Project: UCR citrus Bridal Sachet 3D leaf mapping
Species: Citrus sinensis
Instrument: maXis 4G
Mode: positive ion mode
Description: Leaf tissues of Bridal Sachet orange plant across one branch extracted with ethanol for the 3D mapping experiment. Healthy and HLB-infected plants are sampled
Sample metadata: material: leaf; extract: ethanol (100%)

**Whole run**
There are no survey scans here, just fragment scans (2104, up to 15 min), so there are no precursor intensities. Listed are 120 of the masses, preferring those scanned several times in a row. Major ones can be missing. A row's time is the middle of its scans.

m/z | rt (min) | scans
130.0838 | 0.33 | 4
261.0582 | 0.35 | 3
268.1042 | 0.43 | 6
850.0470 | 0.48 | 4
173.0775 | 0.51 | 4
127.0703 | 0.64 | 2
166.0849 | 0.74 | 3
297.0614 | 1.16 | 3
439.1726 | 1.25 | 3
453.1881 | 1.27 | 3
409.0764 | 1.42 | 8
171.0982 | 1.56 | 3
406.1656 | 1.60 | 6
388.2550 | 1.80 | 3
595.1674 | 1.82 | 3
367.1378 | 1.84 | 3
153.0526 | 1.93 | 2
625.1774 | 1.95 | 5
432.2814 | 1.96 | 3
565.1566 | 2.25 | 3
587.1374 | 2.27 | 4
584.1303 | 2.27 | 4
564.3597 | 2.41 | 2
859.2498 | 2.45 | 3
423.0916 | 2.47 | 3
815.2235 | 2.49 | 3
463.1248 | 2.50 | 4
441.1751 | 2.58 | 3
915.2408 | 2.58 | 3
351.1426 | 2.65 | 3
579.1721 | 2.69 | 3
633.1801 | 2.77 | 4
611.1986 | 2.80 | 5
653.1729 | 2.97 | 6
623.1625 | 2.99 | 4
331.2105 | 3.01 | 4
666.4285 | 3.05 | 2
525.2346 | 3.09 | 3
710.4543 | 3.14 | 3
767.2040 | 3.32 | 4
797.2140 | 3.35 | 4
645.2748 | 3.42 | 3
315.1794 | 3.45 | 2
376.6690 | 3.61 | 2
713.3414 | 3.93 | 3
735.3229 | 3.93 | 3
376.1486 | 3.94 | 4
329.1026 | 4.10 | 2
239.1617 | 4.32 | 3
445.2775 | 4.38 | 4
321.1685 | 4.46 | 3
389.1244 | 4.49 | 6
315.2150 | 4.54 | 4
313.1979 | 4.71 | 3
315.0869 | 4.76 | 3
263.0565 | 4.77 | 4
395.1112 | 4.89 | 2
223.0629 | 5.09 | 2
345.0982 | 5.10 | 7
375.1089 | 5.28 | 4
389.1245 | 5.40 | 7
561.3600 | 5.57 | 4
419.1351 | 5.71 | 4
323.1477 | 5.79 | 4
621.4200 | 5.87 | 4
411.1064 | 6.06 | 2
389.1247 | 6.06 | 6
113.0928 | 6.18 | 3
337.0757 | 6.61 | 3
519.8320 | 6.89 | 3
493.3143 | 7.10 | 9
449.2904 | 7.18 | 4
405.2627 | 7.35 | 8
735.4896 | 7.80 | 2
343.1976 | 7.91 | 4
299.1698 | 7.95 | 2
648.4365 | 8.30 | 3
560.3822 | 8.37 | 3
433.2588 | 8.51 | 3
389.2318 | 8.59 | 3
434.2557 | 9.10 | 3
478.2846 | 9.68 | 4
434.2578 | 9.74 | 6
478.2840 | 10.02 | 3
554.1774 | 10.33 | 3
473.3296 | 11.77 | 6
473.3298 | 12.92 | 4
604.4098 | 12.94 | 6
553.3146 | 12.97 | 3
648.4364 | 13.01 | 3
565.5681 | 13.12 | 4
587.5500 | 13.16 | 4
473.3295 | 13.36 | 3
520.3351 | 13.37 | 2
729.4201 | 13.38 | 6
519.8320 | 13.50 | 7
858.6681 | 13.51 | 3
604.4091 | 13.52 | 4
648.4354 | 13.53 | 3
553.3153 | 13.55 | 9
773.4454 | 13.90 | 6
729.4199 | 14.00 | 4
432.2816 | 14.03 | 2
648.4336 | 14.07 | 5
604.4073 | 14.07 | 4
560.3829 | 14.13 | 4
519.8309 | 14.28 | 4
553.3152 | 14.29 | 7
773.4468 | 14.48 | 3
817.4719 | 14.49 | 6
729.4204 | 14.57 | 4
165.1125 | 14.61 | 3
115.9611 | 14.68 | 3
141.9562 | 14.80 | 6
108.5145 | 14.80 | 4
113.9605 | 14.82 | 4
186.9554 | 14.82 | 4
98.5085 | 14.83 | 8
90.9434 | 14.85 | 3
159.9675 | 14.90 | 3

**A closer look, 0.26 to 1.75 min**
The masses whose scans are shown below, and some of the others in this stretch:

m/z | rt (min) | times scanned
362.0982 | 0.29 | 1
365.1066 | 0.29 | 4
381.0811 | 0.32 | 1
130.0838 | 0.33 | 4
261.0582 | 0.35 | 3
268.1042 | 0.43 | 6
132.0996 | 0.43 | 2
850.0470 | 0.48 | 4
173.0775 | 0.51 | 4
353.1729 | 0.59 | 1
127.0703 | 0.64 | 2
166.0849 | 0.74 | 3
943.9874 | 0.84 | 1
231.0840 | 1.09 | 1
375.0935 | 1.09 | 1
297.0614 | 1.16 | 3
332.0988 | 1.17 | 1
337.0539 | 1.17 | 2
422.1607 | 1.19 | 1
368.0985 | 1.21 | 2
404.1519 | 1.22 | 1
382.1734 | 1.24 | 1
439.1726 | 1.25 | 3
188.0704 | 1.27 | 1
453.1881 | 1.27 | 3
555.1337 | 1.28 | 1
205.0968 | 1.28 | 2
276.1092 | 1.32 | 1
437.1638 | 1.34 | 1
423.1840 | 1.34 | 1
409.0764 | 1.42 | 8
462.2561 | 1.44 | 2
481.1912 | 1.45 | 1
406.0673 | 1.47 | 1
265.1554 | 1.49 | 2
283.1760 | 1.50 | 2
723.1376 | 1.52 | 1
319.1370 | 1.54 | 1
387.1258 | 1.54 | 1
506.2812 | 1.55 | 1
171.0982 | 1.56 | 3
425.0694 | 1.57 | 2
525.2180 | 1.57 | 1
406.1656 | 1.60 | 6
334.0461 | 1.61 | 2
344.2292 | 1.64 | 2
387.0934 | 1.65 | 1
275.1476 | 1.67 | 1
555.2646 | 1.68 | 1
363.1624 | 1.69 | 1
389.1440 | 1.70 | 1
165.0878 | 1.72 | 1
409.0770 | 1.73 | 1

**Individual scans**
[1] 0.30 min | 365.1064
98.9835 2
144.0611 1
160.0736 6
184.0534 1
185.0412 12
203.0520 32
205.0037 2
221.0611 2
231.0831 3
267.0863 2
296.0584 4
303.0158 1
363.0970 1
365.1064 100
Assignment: Ion formula C12H22NaO11+; adduct and structure open.
Fragment ions: 185.0412 C6H10NaO5+; 203.0520 C6H12NaO6+; 221.0611 C6H14NaO7+; 231.0831 C8H16NaO6+; 365.1064 C12H22NaO11+ (precursor)

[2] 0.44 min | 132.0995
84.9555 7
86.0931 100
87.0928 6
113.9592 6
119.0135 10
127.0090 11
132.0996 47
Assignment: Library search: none. No confident formula. Mass differences fit CH2O2 to 86.0931.

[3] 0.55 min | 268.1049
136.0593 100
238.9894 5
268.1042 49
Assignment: Likely Adenosine, Nc1ncnc2c1ncn2C1OC(CO)C(O)C1O (C10H13N5O4, [M+H]+).
Chance of each structure for C10H13N5O4 [M+H]+: Adenosine, Nc1ncnc2c1ncn2C1OC(CO)C(O)C1O: 0.75; other: 0.25
Fragment ions: 136.0593 C4H10NO4+; 268.1042 C10H14N5O4+ (precursor)

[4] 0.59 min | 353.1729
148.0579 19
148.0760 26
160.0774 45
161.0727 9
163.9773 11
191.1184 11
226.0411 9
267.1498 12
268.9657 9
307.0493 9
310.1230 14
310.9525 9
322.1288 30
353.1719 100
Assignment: Ion formula C17H25N2O6+; adduct and structure open. This scan alone may not settle the call.

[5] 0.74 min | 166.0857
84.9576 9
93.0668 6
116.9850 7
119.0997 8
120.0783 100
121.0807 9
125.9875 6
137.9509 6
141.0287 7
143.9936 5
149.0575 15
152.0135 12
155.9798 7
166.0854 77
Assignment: Ion formula C9H12NO2+; adduct and structure open. This scan alone may not settle the call.

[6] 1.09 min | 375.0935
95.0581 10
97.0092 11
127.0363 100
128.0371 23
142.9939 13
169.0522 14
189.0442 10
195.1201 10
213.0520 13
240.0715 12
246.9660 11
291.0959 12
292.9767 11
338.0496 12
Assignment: Tentative composition C15H19O11+. This scan alone may not settle the call. Much of the strong signal is not assigned to this ion.

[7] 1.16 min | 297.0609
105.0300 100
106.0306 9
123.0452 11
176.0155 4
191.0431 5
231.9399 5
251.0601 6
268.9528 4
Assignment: Tentative composition C13H13O8+. This scan alone may not settle the call. Much of the strong signal is not assigned to this ion.

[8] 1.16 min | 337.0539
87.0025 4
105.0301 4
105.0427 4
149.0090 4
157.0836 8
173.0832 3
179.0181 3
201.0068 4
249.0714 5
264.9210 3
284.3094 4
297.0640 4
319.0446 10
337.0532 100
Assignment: Ion formula C13H14NaO9+; adduct and structure open. This ion alone may not settle the call.

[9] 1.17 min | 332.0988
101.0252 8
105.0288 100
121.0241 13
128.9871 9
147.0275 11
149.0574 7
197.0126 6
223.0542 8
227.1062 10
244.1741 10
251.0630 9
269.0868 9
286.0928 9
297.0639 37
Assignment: Ion formula C13H18NO9+; adduct and structure open. This scan alone may not settle the call. Much of the strong signal is not assigned to this ion.

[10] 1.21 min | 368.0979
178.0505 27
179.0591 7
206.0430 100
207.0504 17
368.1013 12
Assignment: C16H18NO9+; most likely C16H17NO9 as [M+H]+. No structure assigned. This scan alone may not settle the call.
Chance of each structure for C16H17NO9 [M+H]+: Xanthurenate-8-O-glucoside, O=C(O)c1cc(O)c2cccc(OC3OC(CO)C(O)C(O)C3O)c2n1: 0.13; other: 0.87
Fragment ions: 178.0505 C9H8NO3+; 206.0430 C10H8NO4+; 207.0504 C7H11O7+

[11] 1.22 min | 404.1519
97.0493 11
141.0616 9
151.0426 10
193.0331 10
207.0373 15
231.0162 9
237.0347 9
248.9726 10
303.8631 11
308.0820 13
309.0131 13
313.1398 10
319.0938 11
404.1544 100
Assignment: [M+Na]+ of C16H23N5O6; a weak lead is Zeatin-o-glucoside, CC(=CCNc1ncnc2nc[nH]c12)COC1OC(CO)C(O)C(O)C1O or something close to it. This ion alone may not settle the call.
Fragment ions: 308.0820 C11H15N3NaO6+ (loss of C5H8N2); 313.1398 C14H21N2O6+ (loss of C2H2N3Na); 319.0938 C15H15N2O6+; 404.1544 C16H23N5NaO6+ (precursor)

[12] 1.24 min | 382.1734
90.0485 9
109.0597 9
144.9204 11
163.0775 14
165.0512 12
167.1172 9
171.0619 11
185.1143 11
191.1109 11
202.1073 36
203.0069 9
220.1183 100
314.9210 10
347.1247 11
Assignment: [M+H]+ of C16H23N5O6; a weak lead is Zeatin-o-glucoside, CC(=CCNc1ncnc2nc[nH]c12)COC1OC(CO)C(O)C(O)C1O or something close to it.
Fragment ions: 109.0597 C2H9N2O3+; 165.0512 C4H9N2O5+; 167.1172 C9H15N2O+; 171.0619 C3H11N2O6+; 220.1183 C10H14N5O+

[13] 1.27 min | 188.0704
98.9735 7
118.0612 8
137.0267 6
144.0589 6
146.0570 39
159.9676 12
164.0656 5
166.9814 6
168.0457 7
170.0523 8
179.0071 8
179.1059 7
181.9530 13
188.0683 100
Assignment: Tentative composition C11H10NO2+.

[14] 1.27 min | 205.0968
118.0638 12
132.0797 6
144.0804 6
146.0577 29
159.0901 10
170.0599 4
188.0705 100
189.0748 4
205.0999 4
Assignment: Tryptophan, C11H12N2O2, [M+H]+, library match (level 2). SMILES NC(Cc1c[nH]c2ccccc12)C(=O)O The isomer O=C(O)CNCc1c[nH]c2ccccc12 fits about as well.
Fragment ions: 118.0638 C8H8N+ (loss of C3H5NO2); 132.0797 C9H10N+ (loss of C2H3NO2); 144.0804 C10H10N+ (loss of CH3NO2); 159.0901 C10H11N2+ (loss of CH2O2); 170.0599 C11H8NO+ (loss of H2O + NH3); 188.0705 C11H10NO2+ (loss of NH3)

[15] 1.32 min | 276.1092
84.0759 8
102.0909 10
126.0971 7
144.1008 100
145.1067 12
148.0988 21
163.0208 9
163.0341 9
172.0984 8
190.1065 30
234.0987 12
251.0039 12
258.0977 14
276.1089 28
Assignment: Tentative composition C11H18NO7+. This scan alone may not settle the call.
Fragment ions: 102.0909 C5H12NO+; 144.1008 C7H14NO2+; 190.1065 C8H16NO4+ (loss of C3H2O3); 258.0977 C11H16NO6+ (loss of H2O); 276.1089 C11H18NO7+ (precursor)

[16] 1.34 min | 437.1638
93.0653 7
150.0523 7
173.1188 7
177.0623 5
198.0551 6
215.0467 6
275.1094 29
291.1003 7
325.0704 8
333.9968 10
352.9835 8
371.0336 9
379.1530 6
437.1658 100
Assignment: Ion formula C16H30NaO12+; adduct and structure open. This ion alone may not settle the call.

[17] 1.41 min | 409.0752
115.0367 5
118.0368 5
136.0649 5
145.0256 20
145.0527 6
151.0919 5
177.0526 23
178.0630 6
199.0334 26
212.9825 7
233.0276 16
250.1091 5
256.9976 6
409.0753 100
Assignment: Ion formula C16H18NaO11+; adduct and structure open. This scan alone may not settle the call.

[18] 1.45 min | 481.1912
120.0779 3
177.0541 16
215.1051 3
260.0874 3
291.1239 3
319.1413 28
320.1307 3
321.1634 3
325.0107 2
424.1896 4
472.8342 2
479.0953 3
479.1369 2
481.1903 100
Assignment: Tentative composition C18H34NaO13+. This ion alone may not settle the call.

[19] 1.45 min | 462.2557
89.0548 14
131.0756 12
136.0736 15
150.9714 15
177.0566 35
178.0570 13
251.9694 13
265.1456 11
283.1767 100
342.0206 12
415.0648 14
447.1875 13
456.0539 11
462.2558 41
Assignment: Ion formula C18H40NO12+; adduct and structure open. This scan alone may not settle the call.

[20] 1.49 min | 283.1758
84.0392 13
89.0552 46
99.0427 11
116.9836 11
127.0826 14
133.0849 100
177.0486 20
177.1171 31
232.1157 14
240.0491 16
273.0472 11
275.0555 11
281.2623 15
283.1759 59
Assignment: [M+H]+ of C12H26O7; best candidate, uncertain: Hexaethylene glycol, OCCOCCOCCOCCOCCOCCO. Much of the strong signal is not assigned to this ion.

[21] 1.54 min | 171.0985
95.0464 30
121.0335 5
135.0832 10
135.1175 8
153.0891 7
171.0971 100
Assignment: C7H16NaO3+; most likely C7H16O3 as [M+Na]+. No structure assigned. This ion alone may not settle the call.
Fragment ions: 95.0464 C4H8NaO+ (loss of C3H8O2); 153.0891 C7H14NaO2+ (loss of H2O); 171.0971 C7H16NaO3+ (precursor)

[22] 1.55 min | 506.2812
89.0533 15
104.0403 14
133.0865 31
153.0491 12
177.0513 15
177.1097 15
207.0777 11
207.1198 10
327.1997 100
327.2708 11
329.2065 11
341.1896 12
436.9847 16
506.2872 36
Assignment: C20H44NO13+; most likely C20H40O13 as [M+NH4]+. No structure assigned. Likely class: Organooxygen compounds. This scan alone may not settle the call.
Chance of each structure for C20H40O13 [M+NH4]+: OCCOCCOCCOCCOCCOCCOCCOC1OC(CO)C(O)C(O)C1O (in silico): 0.16; other: 0.84
Fragment ions: 133.0865 C6H13O3+; 177.1097 C8H17O4+; 207.0777 C15H11O+; 327.1997 C14H31O8+

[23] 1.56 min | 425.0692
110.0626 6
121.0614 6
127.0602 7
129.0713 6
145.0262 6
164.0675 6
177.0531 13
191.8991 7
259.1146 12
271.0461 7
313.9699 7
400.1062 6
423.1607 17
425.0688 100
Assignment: Ion formula C16H18NaO12+; adduct and structure open. This ion alone may not settle the call.

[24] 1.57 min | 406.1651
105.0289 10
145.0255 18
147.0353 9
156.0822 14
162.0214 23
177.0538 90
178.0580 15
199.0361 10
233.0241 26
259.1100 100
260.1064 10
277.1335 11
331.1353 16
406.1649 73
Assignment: Ion formula C24H24NO5+; adduct and structure open. This scan alone may not settle the call.
Fragment ions: 177.0538 C10H9O3+; 259.1100 C19H15O+; 260.1064 C18H14NO+; 406.1649 C24H24NO5+ (precursor)

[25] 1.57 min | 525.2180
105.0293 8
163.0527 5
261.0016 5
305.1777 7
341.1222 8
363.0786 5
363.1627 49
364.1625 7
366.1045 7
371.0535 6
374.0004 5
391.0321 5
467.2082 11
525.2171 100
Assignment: Tentative composition C20H38NaO14+. This ion alone may not settle the call.
Fragment ions: 105.0293 C5H6NaO+; 363.0786 C10H19O14+; 525.2171 C20H38NaO14+ (precursor)

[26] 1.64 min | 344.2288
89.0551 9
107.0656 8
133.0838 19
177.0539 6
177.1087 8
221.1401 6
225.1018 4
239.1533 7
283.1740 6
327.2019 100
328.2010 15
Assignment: Likely heptaethylene glycol, OCCOCCOCCOCCOCCOCCOCCO (C14H30O8, [M+NH4]+). Likely class: Organooxygen compounds. This scan alone may not settle the call.
Chance of each structure for C14H30O8 [M+NH4]+: heptaethylene glycol, OCCOCCOCCOCCOCCOCCOCCO: 0.89; other: 0.11
Fragment ions: 283.1740 C12H27O7+ (piece *OCCOCCOCCOCCOCCOCCO); 327.2019 C14H31O8+ (loss of NH3)

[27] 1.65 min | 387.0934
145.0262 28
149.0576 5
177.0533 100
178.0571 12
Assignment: [M+H]+ of C16H18O11; best candidate, uncertain: O-Feruloylgalactaric acid, COc1cc(C=CC(=O)OC(C(=O)O)C(O)C(O)C(O)C(=O)O)ccc1O.
Chance of each structure for C16H18O11 [M+H]+: O-Feruloylgalactaric acid, COc1cc(C=CC(=O)OC(C(=O)O)C(O)C(O)C(O)C(=O)O)ccc1O: 0.50; other: 0.50
Fragment ions: 149.0576 C9H9O2+; 177.0533 C10H9O3+

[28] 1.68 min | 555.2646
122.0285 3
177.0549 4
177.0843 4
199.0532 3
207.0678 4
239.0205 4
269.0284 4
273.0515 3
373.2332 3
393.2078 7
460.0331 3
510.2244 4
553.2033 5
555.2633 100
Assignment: Ion formula C22H44NaO14+; adduct and structure open. This ion alone may not settle the call.

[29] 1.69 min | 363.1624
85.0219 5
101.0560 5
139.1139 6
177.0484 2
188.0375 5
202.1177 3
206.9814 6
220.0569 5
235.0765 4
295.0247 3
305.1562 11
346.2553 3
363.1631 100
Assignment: Tentative composition C15H24N4NaO5+. This ion alone may not settle the call.

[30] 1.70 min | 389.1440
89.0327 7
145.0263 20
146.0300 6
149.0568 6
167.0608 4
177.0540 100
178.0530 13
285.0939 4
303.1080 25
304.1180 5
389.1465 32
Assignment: Tentative composition C15H26NaO10+.
Fragment ions: 149.0568 C7H10NaO2+; 177.0540 C10H9O3+; 303.1080 C13H19O8+

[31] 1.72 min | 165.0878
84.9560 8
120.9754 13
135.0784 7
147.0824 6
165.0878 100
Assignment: Ion formula C8H14NaO2+; adduct and structure open. This ion alone may not settle the call.

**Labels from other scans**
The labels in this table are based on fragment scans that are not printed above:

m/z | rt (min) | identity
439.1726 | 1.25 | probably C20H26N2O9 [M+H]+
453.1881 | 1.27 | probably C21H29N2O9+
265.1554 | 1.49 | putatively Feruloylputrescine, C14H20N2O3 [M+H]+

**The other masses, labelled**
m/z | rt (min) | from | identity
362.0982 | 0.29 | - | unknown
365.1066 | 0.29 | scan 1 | C12H22NaO11+
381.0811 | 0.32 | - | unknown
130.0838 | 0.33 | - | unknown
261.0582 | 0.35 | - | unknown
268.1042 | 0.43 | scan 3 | likely Adenosine, C10H13N5O4 [M+H]+
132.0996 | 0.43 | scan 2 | unknown
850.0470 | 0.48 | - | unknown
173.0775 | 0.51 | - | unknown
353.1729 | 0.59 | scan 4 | probably C17H25N2O6+
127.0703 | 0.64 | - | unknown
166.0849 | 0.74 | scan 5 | probably C9H12NO2+
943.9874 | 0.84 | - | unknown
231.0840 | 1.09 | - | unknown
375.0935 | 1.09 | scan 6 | tentatively C15H19O11+ (the spectrum may be mixed)
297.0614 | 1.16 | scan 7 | tentatively C13H13O8+ (the spectrum may be mixed)
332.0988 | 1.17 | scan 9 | probably C13H18NO9+ (the spectrum may be mixed)
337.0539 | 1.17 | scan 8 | probably C13H14NaO9+
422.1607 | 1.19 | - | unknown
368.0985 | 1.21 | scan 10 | probably C16H17NO9 [M+H]+
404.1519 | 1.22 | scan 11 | tentatively Zeatin-o-glucoside or an isomer, C16H23N5O6 [M+Na]+
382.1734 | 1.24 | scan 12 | tentatively Zeatin-o-glucoside or an isomer, C16H23N5O6 [M+H]+
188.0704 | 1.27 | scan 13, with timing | probably [M+H-NH3]+ of the molecule that gives 205.0968 (putatively Tryptophan or an isomer)
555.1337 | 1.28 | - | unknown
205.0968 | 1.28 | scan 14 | putatively Tryptophan or an isomer, C11H12N2O2 [M+H]+
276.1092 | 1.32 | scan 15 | tentatively C11H18NO7+
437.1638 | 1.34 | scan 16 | probably C16H30NaO12+
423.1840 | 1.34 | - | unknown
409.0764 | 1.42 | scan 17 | probably C16H18NaO11+
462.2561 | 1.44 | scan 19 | probably C18H40NO12+
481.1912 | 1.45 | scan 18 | tentatively C18H34NaO13+
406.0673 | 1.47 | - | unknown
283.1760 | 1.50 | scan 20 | tentatively Hexaethylene glycol, C12H26O7 [M+H]+ (the spectrum may be mixed), usually a lab contaminant
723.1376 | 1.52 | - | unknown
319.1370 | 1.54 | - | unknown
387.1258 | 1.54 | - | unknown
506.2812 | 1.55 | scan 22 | probably C20H40O13 [M+NH4]+
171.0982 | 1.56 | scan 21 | probably C7H16O3 [M+Na]+
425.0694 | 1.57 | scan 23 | probably C16H18NaO12+
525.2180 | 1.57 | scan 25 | tentatively C20H38NaO14+
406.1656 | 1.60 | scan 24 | probably C24H24NO5+
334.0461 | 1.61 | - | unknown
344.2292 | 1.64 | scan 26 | likely heptaethylene glycol, C14H30O8 [M+NH4]+, usually a lab contaminant
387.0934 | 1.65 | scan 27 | tentatively O-Feruloylgalactaric acid, C16H18O11 [M+H]+
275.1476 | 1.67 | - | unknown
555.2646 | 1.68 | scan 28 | probably C22H44NaO14+
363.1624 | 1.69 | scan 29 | tentatively C15H24N4NaO5+
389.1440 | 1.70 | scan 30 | tentatively C15H26NaO10+
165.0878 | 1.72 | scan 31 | probably C8H14NaO2+
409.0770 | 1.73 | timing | probably [M+Na]+ of the molecule that gives 387.0934 (tentatively O-Feruloylgalactaric acid)

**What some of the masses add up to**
- At 1.28 min, 2 masses probably come from one molecule, putatively Tryptophan or an isomer (C11H12N2O2): 205.0968 [M+H]+ and 188.0704 [M+H-NH3]+.
- At 1.65 min, 2 masses probably come from one molecule, tentatively O-Feruloylgalactaric acid (C16H18O11): 387.0934 [M+H]+ and 409.0770 [M+Na]+.